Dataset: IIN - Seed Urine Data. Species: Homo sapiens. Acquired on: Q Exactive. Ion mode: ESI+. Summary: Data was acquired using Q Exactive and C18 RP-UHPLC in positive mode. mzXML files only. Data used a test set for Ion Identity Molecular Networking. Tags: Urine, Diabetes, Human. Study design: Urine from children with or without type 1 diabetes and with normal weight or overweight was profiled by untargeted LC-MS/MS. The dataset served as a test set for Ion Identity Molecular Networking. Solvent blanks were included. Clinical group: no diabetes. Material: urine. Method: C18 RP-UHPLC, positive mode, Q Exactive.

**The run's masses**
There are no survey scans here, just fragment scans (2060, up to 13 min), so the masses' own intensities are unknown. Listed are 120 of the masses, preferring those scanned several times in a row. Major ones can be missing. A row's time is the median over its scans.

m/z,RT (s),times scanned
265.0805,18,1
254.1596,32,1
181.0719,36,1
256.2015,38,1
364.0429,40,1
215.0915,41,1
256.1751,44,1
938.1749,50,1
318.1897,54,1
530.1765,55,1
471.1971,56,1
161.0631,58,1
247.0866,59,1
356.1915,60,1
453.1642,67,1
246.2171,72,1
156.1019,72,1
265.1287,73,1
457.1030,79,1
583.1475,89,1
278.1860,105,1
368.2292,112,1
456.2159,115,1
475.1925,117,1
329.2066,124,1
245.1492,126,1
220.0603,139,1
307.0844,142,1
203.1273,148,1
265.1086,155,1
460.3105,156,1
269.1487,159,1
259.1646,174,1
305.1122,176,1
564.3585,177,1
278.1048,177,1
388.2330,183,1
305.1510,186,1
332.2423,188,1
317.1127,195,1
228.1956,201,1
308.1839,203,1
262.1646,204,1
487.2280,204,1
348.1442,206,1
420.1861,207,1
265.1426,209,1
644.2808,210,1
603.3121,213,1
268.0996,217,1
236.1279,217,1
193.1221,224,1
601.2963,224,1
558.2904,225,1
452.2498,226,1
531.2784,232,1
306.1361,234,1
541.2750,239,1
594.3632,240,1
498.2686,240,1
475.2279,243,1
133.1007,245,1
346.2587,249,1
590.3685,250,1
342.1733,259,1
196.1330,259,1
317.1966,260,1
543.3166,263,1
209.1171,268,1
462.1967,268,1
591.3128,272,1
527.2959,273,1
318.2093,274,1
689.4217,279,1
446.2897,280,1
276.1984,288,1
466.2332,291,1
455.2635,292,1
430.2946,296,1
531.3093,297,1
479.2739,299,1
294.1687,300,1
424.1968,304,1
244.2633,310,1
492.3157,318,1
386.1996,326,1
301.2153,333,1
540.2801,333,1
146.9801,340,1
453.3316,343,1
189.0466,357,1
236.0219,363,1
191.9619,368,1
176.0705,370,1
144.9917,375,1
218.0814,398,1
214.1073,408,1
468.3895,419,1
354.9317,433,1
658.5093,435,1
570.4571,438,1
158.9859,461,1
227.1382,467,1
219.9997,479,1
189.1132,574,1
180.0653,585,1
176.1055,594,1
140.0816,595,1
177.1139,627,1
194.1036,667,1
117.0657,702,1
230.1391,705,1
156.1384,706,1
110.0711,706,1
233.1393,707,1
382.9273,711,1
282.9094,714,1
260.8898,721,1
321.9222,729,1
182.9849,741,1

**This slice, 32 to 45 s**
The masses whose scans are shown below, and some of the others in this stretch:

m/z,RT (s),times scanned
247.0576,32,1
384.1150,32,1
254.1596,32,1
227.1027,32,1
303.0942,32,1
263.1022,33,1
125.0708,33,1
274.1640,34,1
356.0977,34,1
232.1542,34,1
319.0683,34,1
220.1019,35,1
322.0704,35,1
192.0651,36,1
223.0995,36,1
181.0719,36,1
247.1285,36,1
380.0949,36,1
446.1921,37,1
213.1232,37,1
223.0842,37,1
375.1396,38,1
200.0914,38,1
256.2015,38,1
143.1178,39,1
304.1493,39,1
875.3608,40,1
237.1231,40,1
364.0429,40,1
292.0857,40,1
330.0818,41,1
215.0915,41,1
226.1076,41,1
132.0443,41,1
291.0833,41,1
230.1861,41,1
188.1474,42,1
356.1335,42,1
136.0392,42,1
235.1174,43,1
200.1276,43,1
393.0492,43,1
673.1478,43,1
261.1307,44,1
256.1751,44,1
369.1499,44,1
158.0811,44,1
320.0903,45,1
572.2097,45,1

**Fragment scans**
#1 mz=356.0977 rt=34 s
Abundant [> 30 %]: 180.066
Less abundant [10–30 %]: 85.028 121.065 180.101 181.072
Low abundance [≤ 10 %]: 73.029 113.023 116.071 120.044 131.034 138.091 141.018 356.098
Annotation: C15H18NO9+; most likely C15H17NO9 as [M+H]+. No structure assigned. Confidence 0.87. Class: Organooxygen compounds.
Peak formulas, by exact mass: 85.028 C4H5O2+ | 113.023 C5H5O3+ | 120.044 C7H6NO+ | 121.065 C8H9O+ | 138.091 C8H12NO+ | 141.018 C6H5O4+ | 180.066 C9H10NO3+ (loss of C6H8O6) | 180.101 C10H14NO2+ (loss of C5H4O7) | 356.098 precursor

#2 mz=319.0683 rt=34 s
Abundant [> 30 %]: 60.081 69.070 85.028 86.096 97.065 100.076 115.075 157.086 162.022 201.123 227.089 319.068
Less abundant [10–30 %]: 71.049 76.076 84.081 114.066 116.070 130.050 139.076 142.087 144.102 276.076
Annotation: C13H16KN2O5+; most likely C13H16N2O5 as [M+K]+. No structure assigned. This ion alone may not settle the call. Confidence 0.77.
Peak formulas, by exact mass: 60.081 C3H10N+ | 69.070 C5H9+ | 71.049 C4H7O+ | 76.076 C3H10NO+ | 84.081 C5H10N+ | 85.028 C4H5O2+ | 86.096 C5H12N+ | 97.065 C6H9O+ | 100.076 C5H10NO+ | 115.075 C6H11O2+ | 116.070 C5H10NO2+ | 130.050 C5H8NO3+ (loss of C8H8KNO2) | 139.076 C8H11O2+ (loss of C5H5KN2O3) | 142.087 C7H12NO2+ (loss of C6H4KNO3) | 144.102 C7H14NO2+ (loss of C6H2KNO3) | 157.086 C8H13O3+ (loss of C5H3KN2O2) | 319.068 precursor

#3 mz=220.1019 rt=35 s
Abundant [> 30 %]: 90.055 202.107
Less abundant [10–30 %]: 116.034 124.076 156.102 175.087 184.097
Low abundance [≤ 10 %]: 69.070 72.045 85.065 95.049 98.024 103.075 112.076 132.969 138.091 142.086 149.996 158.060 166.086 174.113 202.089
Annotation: Fragments with one fitting formula: 156.102 C8H14NO2+, 142.086 C7H12NO2+, 116.034 C4H6NO3+, 103.075 C5H11O2+, 90.055 C3H8NO2+, 85.065 C5H9O+, 72.045 C3H6NO+. Formula: undetermined. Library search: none.

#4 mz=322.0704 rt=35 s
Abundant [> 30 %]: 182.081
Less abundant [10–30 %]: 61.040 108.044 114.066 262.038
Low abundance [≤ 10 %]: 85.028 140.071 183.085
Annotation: Fragments with one fitting formula: 114.066 C4H8N3O+, 108.044 C6H6NO+. Candidate ion formulas, none certain: C10H16N3O7S+ 0.37. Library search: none.

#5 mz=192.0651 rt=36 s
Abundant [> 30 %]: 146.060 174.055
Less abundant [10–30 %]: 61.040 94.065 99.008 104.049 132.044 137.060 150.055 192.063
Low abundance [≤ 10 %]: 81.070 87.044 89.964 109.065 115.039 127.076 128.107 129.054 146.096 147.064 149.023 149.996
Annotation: C10H10NO3+; most likely C10H9NO3 as [M+H]+. No structure assigned. Confidence 0.84.
Peak formulas, by exact mass: 87.044 C4H7O2+ (loss of C6H3NO) | 94.065 C6H8N+ (loss of C4H2O3) | 99.008 C4H3O3+ (loss of C6H7N) | 104.049 C7H6N+ (loss of C3H4O3) | 109.065 C7H9O+ (loss of C3HNO2) | 115.039 C5H7O3+ (loss of C5H3N) | 132.044 C8H6NO+ (loss of C2H4O2) | 137.060 C8H9O2+ (loss of C2HNO) | 146.060 C9H8NO+ (loss of CH2O2) | 149.023 C8H5O3+ (loss of C2H5N) | 150.055 C8H8NO2+ (loss of C2H2O) | 174.055 C10H8NO2+ (loss of H2O) | 192.063 precursor

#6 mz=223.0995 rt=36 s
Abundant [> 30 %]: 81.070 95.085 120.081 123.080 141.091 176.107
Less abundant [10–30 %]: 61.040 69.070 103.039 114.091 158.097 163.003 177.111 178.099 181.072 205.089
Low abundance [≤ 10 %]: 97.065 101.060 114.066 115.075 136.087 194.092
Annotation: Mass differences fit H2O to 205.089. Fragments with one fitting formula: 158.097 C11H12N+, 136.087 C7H10N3+, 120.081 C8H10N+, 115.075 C6H11O2+, 103.039 C4H7O3+, 101.060 C5H9O2+, 95.085 C7H11+, 81.070 C6H9+, 69.070 C5H9+. Commonly read as 120.081 (phenylalanine immonium), though other structures fit. Formula: undetermined. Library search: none.

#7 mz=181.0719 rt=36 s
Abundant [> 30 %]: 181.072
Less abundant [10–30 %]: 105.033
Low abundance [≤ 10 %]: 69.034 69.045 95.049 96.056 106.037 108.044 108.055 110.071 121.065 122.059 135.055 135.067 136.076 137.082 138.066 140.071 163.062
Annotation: The ion is C7H9N4O2+.

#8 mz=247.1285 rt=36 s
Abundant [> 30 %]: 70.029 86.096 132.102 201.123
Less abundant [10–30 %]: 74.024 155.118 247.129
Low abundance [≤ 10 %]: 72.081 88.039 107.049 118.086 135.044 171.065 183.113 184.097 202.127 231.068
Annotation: C10H19N2O5+; most likely C10H18N2O5 as [M+H]+. No structure assigned. Confidence 0.98.
Peak formulas, by exact mass: 70.029 C3H4NO+ (loss of C7H15NO4) | 72.081 C4H10N+ (loss of C6H9NO5) | 74.024 C2H4NO2+ (loss of C8H15NO3) | 86.096 C5H12N+ (loss of C5H7NO5) | 88.039 C3H6NO2+ (loss of C7H13NO3) | 107.049 C7H7O+ | 132.102 C6H14NO2+ (loss of C4H5NO3) | 155.118 C8H15N2O+ (loss of C2H4O4) | 171.065 C8H11O4+ (loss of C2H8N2O) | 184.097 C9H14NO3+ (loss of CH5NO2) | 201.123 C9H17N2O3+ (loss of CH2O2) | 247.129 precursor
Chance of each structure for C10H18N2O5 [M+H]+: beta-Aspartylleucine, CC(C)CC(NC(=O)CC(N)C(=O)O)C(=O)O 0.43 | Asp-Ile, CCC(C)C(NC(=O)C(N)CC(=O)O)C(=O)O 0.03 | not listed 0.54

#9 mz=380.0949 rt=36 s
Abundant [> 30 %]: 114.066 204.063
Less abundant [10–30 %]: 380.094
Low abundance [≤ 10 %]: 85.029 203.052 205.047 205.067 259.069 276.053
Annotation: C15H19NNaO9+; most likely C15H19NO9 as [M+Na]+. No structure assigned. Confidence 0.92.
Peak formulas, by exact mass: 204.063 C9H11NNaO3+ (loss of C6H8O6) | 205.047 C9H10NaO4+ (loss of C6H9NO5) | 380.094 precursor

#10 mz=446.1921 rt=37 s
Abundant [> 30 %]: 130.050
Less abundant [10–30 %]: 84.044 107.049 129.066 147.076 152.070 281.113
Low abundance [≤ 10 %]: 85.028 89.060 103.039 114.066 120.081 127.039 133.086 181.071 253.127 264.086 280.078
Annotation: Tentative composition C22H28N3O7+. Confidence 0.64.
Peak formulas, by exact mass: 84.044 C4H6NO+ | 85.028 C4H5O2+ | 89.060 C4H9O2+ | 103.039 C4H7O3+ | 107.049 C7H7O+ | 114.066 C4H8N3O+ | 120.081 C8H10N+ | 127.039 C6H7O3+ | 129.066 C5H9N2O2+ | 130.050 C5H8NO3+ | 133.086 C6H13O3+ | 147.076 C5H11N2O3+ | 152.070 C8H10NO2+ | 181.071 C6H13O6+ | 264.086 C13H14NO5+ (loss of C9H14N2O2) | 281.113 C13H17N2O5+ (loss of C9H11NO2)

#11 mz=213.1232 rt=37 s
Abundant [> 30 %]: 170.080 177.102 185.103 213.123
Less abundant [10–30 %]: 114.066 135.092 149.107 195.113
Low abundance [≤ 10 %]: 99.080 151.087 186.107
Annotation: C10H17N2O3+; most likely C10H16N2O3 as [M+H]+. No structure assigned.

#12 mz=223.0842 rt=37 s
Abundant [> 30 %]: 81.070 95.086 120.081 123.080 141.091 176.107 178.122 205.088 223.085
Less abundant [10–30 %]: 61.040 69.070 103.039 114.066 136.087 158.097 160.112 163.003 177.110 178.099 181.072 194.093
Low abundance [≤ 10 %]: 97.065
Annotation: Fragments with one fitting formula: 158.097 C11H12N+, 141.091 C8H13O2+, 136.087 C7H10N3+, 120.081 C8H10N+, 114.066 C4H8N3O+, 103.039 C4H7O3+, 97.065 C6H9O+, 81.070 C6H9+, 69.070 C5H9+. Commonly read as 120.081 (phenylalanine immonium), though other structures fit. Formula: undetermined. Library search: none.

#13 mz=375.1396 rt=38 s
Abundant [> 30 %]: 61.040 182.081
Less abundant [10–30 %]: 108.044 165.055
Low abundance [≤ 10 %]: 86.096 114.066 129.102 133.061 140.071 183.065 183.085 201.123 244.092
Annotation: Elutes with scan 9, and the two masses fit one molecule, C15H19NO9, as [M+Na]+ there and [M+NH4]+ here. So this ion is probably C15H23N2O9+.
Peak formulas, by exact mass: 86.096 C5H12N+ | 108.044 C6H6NO+ | 133.061 C4H9N2O3+ | 165.055 C9H9O3+ | 182.081 C9H12NO3+ (loss of C6H11NO6) | 183.065 C9H11O4+ (loss of C6H12N2O5) | 201.123 C9H17N2O3+ (loss of C6H6O6)
Chance of each structure for C15H19NO9 [M+NH4]+: COc1cc(NC(C)=O)ccc1OC1OC(C(=O)O)C(O)C(O)C1O 0.44 | COc1ccc(NC(C)=O)cc1OC1OC(C(=O)O)C(O)C(O)C1O (in silico) 0.04 | not listed 0.52

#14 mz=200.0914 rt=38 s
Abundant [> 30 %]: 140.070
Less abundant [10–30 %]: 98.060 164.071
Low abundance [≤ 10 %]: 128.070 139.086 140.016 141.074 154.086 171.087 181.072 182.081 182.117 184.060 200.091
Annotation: C9H14NO4+; most likely C9H13NO4 as [M+H]+. No structure assigned. Confidence 0.81.
Peak formulas, by exact mass: 98.060 C5H8NO+ (loss of C4H6O3) | 140.070 C7H10NO2+ (loss of C2H4O2) | 154.086 C8H12NO2+ (loss of CH2O2) | 164.071 C9H10NO2+ (loss of 2 H2O) | 182.081 C9H12NO3+ (loss of H2O) | 184.060 C8H10NO4+ (loss of CH4) | 200.091 precursor

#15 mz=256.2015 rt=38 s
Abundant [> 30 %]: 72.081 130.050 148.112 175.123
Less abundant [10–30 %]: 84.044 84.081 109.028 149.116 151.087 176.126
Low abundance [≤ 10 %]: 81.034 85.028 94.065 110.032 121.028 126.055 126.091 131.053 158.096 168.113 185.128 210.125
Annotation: Fragments with one fitting formula: 168.113 C8H14N3O+, 148.112 C10H14N+, 126.091 C7H12NO+, 126.055 C6H8NO2+, 85.028 C4H5O2+, 84.081 C5H10N+, 84.044 C4H6NO+, 81.034 C5H5O+, 72.081 C4H10N+. Commonly read as 84.044 (glutamate or glutamine fragment), though other structures fit. Formula: undetermined. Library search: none.

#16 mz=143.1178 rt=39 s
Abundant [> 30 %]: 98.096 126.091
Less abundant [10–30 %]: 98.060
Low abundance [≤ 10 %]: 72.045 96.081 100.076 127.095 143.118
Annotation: The ion is C7H15N2O+. Confidence 0.98.
Peak formulas, by exact mass: 72.045 C3H6NO+ (loss of C4H9N) | 96.081 C6H10N+ (loss of CH5NO) | 98.060 C5H8NO+ (loss of C2H7N) | 98.096 C6H12N+ (loss of CH3NO) | 100.076 C5H10NO+ (loss of C2H5N) | 126.091 C7H12NO+ (loss of NH3) | 143.118 precursor

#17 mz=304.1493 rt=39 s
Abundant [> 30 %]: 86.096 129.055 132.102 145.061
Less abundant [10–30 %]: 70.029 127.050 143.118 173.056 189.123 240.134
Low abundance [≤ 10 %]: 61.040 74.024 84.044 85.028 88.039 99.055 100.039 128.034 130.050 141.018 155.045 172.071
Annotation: C12H22N3O6+; most likely C12H21N3O6 as [M+H]+. No structure assigned. A better scan would help confirm this. Confidence 0.87.
Peak formulas, by exact mass: 70.029 C3H4NO+ | 74.024 C2H4NO2+ | 84.044 C4H6NO+ | 85.028 C4H5O2+ | 86.096 C5H12N+ | 99.055 C4H7N2O+ | 100.039 C4H6NO2+ | 127.050 C5H7N2O2+ (loss of C7H15NO4) | 128.034 C5H6NO3+ (loss of C7H16N2O3) | 129.055 C6H9O3+ (loss of C6H13N3O3) | 132.102 C6H14NO2+ (loss of C6H8N2O4) | 143.118 C7H15N2O+ (loss of C5H7NO5) | 145.061 C5H9N2O3+ (loss of C7H13NO3) | 155.045 C6H7N2O3+ (loss of C6H15NO3) | 173.056 C6H9N2O4+ (loss of C6H13NO2) | 189.123 C8H17N2O3+ (loss of C4H5NO3) | 240.134 C11H18N3O3+ (loss of CH2O2 + H2O)

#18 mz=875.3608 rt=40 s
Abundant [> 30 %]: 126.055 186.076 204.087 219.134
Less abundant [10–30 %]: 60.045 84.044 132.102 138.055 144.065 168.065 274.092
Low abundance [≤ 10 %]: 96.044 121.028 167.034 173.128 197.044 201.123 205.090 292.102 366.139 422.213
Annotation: Tentative composition C34H59N4O22+. Confidence 0.68.
Peak formulas, by exact mass: 60.045 C2H6NO+ | 84.044 C4H6NO+ | 121.028 C7H5O2+ | 126.055 C6H8NO2+ | 132.102 C6H14NO2+ | 138.055 C7H8NO2+ | 144.065 C6H10NO3+ | 167.034 C8H7O4+ | 168.065 C8H10NO3+ | 173.128 C8H17N2O2+ | 186.076 C8H12NO4+ | 204.087 C8H14NO5+ | 219.134 C9H19N2O4+ | 274.092 C11H16NO7+ | 292.102 C11H18NO8+ | 366.139 C14H24NO10+ | 422.213 C17H32N3O9+

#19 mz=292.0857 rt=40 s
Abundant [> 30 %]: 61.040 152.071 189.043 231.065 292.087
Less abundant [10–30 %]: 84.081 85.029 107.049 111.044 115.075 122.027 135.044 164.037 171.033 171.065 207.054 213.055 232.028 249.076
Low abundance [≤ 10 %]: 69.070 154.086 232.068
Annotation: Fragments with one fitting formula: 154.086 C8H12NO2+, 152.071 C8H10NO2+, 115.075 C6H11O2+, 111.044 C6H7O2+, 107.049 C7H7O+, 85.029 C4H5O2+, 84.081 C5H10N+, 69.070 C5H9+. Commonly read as 84.081 (lysine or pipecolate immonium), though other structures fit. Formula: undetermined. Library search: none.

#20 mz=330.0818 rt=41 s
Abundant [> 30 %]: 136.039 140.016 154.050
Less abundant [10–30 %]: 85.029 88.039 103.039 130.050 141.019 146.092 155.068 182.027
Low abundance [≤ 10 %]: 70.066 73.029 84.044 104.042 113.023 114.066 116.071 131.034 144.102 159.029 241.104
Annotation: C13H16NO9+; most likely C13H15NO9 as [M+H]+. No structure assigned. Confidence 0.92. Class: Organooxygen compounds.
Peak formulas, by exact mass: 70.066 C4H8N+ | 73.029 C3H5O2+ | 84.044 C4H6NO+ | 85.029 C4H5O2+ | 88.039 C3H6NO2+ | 103.039 C4H7O3+ | 113.023 C5H5O3+ | 116.071 C5H10NO2+ | 130.050 C5H8NO3+ | 131.034 C5H7O4+ (loss of C8H9NO5) | 136.039 C7H6NO2+ (loss of C6H10O7) | 154.050 C7H8NO3+ (loss of C6H8O6) | 159.029 C6H7O5+ (loss of C7H9NO4)

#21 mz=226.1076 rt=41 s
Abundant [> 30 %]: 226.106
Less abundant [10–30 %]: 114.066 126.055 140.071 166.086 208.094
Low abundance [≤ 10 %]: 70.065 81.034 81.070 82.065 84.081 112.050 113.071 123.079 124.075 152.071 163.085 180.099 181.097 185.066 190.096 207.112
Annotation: Tentative composition C11H16NO4+.

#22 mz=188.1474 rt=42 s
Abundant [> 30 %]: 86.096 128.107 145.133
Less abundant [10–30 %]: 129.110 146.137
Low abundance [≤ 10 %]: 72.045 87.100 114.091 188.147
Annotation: N-(5-acetamidopentyl)acetamide, CC(=O)NCCCCCNC(C)=O; C9H18N2O2, [M+H]+. No standard was run. Confidence 0.93. Class: Carboxylic acids and derivatives. The selected precursor is its M+1 isotope peak.

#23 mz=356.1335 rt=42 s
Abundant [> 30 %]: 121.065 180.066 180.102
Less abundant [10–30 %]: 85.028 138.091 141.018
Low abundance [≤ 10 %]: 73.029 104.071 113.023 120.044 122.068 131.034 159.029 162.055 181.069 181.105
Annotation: C16H22NO8+; most likely C16H21NO8 as [M+H]+. No structure assigned. Confidence 0.97. Class: Organooxygen compounds.
Peak formulas, by exact mass: 85.028 C4H5O2+ | 104.071 C4H10NO2+ | 113.023 C5H5O3+ | 120.044 C7H6NO+ | 121.065 C8H9O+ | 131.034 C5H7O4+ | 138.091 C8H12NO+ | 141.018 C6H5O4+ | 162.055 C9H8NO2+ (loss of C7H14O6) | 180.066 C9H10NO3+ (loss of C7H12O5) | 180.102 C10H14NO2+ (loss of C6H8O6)
Chance of each structure for C16H21NO8 [M+H]+: CC(=O)NCCc1ccc(OC2OC(C(=O)O)C(O)C(O)C2O)cc1 (in silico) 0.21 | not listed 0.79

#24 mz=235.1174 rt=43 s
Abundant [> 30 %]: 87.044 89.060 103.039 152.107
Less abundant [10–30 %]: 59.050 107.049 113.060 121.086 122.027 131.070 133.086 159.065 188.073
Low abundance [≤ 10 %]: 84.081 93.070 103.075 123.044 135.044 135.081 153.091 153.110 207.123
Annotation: The ion is C10H19O6+. Confidence 0.99.
Peak formulas, by exact mass: 59.050 C3H7O+ (loss of C7H12O5) | 87.044 C4H7O2+ (loss of C6H12O4) | 89.060 C4H9O2+ (loss of C6H10O4) | 93.070 C7H9+ | 103.039 C4H7O3+ (loss of C6H12O3) | 103.075 C5H11O2+ (loss of C5H8O4) | 107.049 C7H7O+ | 113.060 C6H9O2+ (loss of C4H10O4) | 121.086 C5H13O3+ (loss of C5H6O3) | 123.044 C7H7O2+ | 131.070 C6H11O3+ (loss of C4H8O3) | 133.086 C6H13O3+ (loss of C4H6O3) | 135.044 C8H7O2+ | 135.081 C9H11O+ | 153.091 C9H13O2+ | 159.065 C7H11O4+ (loss of C3H8O2) | 207.123 C9H19O5+ (loss of CO)
Chance of each structure: O=C1COCCOCCOCCOCCO1 as [M+H]+ (in silico) 0.12 | O=C(CO)OCCOCCOCCOCCO as [M+H-H2O]+ 0.05 | not listed 0.83

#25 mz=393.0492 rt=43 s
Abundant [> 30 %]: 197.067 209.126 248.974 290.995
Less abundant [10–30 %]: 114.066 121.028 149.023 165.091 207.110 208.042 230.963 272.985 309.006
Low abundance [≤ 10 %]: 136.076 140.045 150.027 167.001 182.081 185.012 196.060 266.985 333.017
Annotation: Fragments with one fitting formula: 165.091 C10H13O2+, 136.076 C8H10NO+, 114.066 C4H8N3O+. Formula: undetermined. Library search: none.

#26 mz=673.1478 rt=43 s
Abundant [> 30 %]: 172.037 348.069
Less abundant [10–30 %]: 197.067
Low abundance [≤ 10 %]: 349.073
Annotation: Tentative composition C28H30N2NaO16+. This ion alone may not settle the call. Confidence 0.62.
Peak formulas, by exact mass: 172.037 C8H7NNaO2+ | 348.069 C14H15NNaO8+

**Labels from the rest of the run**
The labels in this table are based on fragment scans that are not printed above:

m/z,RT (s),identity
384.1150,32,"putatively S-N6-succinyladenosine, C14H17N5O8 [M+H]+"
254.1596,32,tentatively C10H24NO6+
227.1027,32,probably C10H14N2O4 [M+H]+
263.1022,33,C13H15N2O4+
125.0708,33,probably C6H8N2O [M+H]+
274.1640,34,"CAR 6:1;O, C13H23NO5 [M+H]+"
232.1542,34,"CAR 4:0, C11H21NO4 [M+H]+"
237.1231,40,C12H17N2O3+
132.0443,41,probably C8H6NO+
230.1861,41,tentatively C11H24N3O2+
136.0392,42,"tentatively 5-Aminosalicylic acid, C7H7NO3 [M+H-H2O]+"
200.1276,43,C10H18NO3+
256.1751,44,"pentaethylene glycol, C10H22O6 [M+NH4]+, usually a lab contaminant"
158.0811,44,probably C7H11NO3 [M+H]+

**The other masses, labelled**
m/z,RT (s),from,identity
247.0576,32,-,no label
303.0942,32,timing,probably [M+Na]+ of the molecule that gives 319.0683 (C13H16N2O5)
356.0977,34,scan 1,probably C15H17NO9 [M+H]+
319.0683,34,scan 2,probably C13H16N2O5 [M+K]+
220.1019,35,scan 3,no label
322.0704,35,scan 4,no label
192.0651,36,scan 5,probably C10H9NO3 [M+H]+
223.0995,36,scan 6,no label
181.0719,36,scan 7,probably C7H9N4O2+
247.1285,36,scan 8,probably C10H18N2O5 [M+H]+
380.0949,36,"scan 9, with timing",probably [M+Na]+ of the molecule that gives 375.1396 (C15H19NO9)
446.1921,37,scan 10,tentatively C22H28N3O7+
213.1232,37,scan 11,probably C10H16N2O3 [M+H]+
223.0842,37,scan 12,no label
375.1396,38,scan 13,probably C15H19NO9 [M+NH4]+
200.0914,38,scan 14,probably C9H13NO4 [M+H]+
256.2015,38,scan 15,no label
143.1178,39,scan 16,C7H15N2O+
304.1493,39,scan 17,probably C12H21N3O6 [M+H]+
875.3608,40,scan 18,tentatively C34H59N4O22+
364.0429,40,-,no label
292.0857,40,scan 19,no label
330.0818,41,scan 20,probably C13H15NO9 [M+H]+
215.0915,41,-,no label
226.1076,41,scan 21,tentatively C11H16NO4+
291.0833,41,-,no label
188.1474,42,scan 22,perhaps an isotope peak of C9H19N2O2+
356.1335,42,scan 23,probably C16H21NO8 [M+H]+
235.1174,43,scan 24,C10H19O6+
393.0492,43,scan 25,no label
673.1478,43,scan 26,tentatively C28H30N2NaO16+
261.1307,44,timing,"probably [M+Na]+ of the molecule that gives 256.1751 (pentaethylene glycol), usually a lab contaminant"
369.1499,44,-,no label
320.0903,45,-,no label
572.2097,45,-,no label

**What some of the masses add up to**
- At 34 s, 2 masses probably come from one molecule, C13H16N2O5: 319.0683 [M+K]+ and 303.0942 [M+Na]+.
- At 38 s, 2 masses probably come from one molecule, C15H19NO9: 375.1396 [M+NH4]+ and 380.0949 [M+Na]+.
- At 44 s, 2 masses probably come from one molecule, pentaethylene glycol (C10H22O6), usually a lab contaminant: 256.1751 [M+NH4]+ and 261.1307 [M+Na]+.